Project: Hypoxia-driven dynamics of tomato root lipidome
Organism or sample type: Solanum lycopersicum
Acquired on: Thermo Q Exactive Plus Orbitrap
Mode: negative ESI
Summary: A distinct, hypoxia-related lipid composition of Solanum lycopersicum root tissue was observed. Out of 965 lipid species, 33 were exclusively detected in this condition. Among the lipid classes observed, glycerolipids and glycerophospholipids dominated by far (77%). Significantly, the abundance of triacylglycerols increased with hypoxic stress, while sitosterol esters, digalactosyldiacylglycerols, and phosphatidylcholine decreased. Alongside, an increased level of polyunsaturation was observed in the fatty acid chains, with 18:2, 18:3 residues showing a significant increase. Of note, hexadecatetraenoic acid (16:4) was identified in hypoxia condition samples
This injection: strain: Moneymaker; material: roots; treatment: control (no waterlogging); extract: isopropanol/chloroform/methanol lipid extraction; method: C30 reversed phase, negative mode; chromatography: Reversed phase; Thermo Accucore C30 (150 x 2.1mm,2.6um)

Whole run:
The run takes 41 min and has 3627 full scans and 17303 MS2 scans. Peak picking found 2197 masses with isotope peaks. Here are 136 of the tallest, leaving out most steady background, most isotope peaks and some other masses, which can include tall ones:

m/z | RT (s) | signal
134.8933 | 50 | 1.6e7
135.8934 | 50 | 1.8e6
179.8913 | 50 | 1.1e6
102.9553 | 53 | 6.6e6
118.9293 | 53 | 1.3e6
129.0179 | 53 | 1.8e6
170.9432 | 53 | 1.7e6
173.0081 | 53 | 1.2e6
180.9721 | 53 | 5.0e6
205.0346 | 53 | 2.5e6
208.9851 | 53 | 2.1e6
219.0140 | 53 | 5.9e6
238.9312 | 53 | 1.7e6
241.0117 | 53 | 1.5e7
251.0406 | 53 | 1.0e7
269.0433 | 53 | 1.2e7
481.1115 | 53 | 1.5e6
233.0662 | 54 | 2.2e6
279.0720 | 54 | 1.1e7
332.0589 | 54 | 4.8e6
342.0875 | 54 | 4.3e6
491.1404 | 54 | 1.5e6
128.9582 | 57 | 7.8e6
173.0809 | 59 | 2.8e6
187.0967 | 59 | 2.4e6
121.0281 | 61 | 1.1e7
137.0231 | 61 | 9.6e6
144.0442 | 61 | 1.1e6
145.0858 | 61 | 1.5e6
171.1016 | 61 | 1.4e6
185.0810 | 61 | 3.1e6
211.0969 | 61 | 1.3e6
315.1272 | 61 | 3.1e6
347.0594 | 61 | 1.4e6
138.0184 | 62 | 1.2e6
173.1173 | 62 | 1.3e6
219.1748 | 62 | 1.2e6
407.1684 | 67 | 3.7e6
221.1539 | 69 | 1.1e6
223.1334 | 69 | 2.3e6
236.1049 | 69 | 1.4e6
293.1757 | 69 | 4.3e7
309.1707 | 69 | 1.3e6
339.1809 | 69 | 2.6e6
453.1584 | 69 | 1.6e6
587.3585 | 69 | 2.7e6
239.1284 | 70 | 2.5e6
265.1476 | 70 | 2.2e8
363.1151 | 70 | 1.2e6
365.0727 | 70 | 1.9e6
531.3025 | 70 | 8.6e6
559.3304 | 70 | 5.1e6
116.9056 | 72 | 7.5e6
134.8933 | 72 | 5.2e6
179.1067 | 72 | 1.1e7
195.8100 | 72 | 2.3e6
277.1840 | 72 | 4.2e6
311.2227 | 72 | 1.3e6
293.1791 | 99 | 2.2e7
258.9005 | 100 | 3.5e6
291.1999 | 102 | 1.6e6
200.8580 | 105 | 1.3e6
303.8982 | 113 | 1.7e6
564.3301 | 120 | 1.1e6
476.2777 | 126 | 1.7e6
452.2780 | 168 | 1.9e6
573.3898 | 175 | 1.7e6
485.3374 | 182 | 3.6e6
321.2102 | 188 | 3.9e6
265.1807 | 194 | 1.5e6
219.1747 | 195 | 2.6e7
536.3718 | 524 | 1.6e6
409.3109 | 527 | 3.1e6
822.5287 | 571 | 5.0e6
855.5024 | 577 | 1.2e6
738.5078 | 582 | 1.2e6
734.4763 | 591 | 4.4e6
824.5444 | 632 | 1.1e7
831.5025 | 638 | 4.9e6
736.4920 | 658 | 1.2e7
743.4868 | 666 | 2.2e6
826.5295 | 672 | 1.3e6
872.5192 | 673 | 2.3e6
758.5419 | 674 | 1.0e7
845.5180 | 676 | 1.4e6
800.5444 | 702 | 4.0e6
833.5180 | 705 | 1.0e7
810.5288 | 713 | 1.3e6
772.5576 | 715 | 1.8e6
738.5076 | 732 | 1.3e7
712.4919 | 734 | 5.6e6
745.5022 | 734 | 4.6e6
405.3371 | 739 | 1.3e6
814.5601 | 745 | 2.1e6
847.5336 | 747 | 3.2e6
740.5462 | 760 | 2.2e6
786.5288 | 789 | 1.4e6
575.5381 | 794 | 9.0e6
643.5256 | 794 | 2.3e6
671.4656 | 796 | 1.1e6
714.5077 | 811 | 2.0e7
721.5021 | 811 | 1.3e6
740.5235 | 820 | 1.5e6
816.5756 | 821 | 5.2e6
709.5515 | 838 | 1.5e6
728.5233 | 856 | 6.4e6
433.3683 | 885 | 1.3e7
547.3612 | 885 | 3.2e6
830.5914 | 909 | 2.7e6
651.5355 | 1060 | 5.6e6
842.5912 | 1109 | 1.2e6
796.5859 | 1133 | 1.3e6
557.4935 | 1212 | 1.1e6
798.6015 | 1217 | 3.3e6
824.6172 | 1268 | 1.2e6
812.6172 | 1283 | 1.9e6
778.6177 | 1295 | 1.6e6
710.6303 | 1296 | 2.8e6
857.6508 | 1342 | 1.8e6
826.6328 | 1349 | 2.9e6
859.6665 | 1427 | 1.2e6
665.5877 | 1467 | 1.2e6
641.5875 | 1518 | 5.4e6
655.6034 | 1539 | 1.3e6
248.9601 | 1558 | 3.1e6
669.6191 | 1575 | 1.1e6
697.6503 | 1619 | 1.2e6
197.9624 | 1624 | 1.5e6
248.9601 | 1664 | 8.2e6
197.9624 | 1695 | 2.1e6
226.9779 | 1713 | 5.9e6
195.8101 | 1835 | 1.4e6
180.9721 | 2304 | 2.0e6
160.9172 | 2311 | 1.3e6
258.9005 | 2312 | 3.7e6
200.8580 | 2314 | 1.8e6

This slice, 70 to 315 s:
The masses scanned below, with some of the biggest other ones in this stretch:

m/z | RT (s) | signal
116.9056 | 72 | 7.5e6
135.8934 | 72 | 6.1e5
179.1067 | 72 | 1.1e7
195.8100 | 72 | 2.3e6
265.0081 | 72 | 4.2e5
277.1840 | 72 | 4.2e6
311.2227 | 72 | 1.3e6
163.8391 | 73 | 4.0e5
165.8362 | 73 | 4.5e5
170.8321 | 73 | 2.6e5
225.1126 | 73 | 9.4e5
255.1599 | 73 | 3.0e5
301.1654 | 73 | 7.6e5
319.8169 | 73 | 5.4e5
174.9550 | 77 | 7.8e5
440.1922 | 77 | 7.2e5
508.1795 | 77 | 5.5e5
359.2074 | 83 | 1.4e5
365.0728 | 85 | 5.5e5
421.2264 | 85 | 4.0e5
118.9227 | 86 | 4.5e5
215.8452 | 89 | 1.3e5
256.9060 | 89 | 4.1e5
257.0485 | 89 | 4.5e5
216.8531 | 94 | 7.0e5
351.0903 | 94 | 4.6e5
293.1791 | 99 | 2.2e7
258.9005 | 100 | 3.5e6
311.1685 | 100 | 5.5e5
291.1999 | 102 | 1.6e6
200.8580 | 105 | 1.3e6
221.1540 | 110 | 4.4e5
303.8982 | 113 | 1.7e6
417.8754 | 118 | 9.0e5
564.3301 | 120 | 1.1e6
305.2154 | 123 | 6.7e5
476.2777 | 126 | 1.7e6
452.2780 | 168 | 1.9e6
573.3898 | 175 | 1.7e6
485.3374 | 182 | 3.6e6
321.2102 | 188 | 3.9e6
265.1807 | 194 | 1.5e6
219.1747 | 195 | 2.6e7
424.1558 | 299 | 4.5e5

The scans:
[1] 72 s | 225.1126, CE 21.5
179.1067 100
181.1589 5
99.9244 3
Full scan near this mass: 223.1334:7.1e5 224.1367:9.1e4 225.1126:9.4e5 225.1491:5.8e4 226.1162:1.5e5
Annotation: Best ion formula, uncertain: C12H17O4-.
Peak formulas, by exact mass:
- 179.1067 C11H15O2- loss of CH2O2

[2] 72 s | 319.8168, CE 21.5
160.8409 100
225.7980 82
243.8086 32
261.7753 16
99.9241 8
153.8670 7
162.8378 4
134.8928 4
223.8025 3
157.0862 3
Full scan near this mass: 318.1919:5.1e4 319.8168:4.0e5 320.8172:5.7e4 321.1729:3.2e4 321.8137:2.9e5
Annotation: Likely inorganic or metal-containing ion.

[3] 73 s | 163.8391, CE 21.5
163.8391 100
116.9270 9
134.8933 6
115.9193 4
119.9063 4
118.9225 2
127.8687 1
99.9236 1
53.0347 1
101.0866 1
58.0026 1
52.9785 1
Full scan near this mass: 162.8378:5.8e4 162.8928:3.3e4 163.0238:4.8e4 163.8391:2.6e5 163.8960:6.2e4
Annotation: Likely inorganic or metal-containing ion.

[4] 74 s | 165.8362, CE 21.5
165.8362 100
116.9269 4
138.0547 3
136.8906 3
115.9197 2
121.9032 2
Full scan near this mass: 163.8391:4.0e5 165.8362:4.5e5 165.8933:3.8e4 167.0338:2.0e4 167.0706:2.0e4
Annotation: Likely inorganic or metal-containing ion.

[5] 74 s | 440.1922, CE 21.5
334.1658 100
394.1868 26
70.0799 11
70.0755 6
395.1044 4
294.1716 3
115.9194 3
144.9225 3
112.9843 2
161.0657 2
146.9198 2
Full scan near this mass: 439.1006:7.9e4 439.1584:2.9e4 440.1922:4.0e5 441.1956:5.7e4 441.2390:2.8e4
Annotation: Composition C21H30NO9-; not identified further. A better scan would help confirm this.
Peak formulas, by exact mass:
- 334.1658 C18H24NO5-
- 394.1868 C20H28NO7- loss of CH2O2

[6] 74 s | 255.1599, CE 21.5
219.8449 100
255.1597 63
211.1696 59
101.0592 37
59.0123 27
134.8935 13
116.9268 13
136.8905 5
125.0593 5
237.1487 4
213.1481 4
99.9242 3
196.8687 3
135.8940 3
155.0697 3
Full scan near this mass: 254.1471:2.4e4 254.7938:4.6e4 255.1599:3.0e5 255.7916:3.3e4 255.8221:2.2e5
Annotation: Best ion formula, uncertain: C14H23O4-. Some main peaks are unassigned, so the spectrum may be mixed. The spectrum may be mixed.

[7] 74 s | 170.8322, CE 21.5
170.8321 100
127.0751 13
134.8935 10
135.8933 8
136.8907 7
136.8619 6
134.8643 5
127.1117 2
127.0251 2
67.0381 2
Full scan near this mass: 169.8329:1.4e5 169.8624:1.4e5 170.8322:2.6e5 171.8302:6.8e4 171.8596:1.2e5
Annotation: Likely inorganic or metal-containing ion.

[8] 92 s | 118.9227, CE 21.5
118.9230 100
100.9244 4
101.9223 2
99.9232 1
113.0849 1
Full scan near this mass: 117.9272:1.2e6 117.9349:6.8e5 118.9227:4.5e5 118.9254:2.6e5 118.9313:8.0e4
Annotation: Likely inorganic or metal-containing ion. The spectrum may be mixed.

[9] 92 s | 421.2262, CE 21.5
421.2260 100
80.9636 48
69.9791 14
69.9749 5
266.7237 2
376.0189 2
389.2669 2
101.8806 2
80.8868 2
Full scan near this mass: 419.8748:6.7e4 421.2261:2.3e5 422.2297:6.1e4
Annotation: Composition C20H37O7S-; not identified further. A better scan would help confirm this.

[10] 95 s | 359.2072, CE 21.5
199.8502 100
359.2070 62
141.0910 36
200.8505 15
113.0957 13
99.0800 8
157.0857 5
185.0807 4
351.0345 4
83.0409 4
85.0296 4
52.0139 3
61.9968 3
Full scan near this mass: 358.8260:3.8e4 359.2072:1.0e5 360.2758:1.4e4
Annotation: Best ion formula, uncertain: C18H31O7-. A better scan would help confirm this. Some main peaks are unassigned, so the spectrum may be mixed.

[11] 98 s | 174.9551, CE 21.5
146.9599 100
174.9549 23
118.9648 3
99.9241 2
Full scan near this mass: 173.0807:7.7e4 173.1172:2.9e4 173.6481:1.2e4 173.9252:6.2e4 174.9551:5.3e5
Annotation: Likely inorganic or metal-containing ion.

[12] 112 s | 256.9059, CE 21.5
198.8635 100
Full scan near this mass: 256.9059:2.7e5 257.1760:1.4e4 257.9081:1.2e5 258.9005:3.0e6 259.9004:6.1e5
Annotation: Likely inorganic or metal-containing ion. A better scan would help confirm this.

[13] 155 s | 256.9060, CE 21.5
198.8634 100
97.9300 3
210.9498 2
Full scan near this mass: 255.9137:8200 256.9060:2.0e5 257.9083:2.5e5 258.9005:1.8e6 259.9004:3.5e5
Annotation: Likely inorganic or metal-containing ion. A better scan would help confirm this.

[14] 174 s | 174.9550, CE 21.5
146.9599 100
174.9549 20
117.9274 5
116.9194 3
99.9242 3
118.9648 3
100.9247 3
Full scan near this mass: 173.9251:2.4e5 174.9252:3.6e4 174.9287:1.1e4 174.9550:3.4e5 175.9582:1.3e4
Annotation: Likely inorganic or metal-containing ion.

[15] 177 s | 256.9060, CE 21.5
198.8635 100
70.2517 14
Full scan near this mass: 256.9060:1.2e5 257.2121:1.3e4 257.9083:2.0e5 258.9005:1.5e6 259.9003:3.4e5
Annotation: Likely inorganic or metal-containing ion. A better scan would help confirm this.

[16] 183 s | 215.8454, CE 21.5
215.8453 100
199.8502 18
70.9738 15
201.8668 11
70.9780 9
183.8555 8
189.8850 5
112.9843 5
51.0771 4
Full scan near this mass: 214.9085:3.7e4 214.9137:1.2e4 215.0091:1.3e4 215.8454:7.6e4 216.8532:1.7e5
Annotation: Likely inorganic or metal-containing ion.

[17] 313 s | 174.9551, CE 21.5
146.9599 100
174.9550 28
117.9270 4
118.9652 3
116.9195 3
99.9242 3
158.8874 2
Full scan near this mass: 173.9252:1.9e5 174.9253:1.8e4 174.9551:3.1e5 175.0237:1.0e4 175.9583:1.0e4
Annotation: Likely inorganic or metal-containing ion.

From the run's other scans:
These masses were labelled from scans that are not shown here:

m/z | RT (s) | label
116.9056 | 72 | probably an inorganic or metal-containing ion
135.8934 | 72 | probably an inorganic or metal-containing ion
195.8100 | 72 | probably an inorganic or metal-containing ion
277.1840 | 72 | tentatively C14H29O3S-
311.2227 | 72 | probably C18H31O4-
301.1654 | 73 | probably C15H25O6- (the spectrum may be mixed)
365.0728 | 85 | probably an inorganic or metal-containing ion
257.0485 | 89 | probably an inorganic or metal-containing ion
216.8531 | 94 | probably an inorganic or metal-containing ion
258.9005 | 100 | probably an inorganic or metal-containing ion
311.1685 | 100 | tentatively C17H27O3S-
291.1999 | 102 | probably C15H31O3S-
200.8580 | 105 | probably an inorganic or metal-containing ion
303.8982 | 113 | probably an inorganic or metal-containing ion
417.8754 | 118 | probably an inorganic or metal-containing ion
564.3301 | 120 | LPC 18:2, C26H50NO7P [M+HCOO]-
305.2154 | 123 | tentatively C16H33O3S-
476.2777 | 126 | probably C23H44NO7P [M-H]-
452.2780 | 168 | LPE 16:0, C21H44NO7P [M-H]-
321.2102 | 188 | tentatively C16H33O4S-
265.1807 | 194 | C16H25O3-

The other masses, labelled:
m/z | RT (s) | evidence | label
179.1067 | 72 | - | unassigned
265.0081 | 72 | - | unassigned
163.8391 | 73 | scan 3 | probably an inorganic or metal-containing ion
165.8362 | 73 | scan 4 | probably an inorganic or metal-containing ion
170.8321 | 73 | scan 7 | probably an inorganic or metal-containing ion
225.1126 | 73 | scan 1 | tentatively C12H17O4-
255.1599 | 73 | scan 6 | tentatively C14H23O4- (the spectrum may be mixed)
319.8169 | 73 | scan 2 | probably an inorganic or metal-containing ion
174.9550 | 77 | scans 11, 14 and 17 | probably an inorganic or metal-containing ion
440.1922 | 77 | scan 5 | probably C21H30NO9-
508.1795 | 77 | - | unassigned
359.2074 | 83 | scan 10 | tentatively C18H31O7- (the spectrum may be mixed)
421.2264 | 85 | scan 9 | probably C20H37O7S-
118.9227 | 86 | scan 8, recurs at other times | probably an inorganic or metal-containing ion (perhaps background, or a peak's tail)
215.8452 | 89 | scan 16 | probably an inorganic or metal-containing ion
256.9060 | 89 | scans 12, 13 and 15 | probably an inorganic or metal-containing ion
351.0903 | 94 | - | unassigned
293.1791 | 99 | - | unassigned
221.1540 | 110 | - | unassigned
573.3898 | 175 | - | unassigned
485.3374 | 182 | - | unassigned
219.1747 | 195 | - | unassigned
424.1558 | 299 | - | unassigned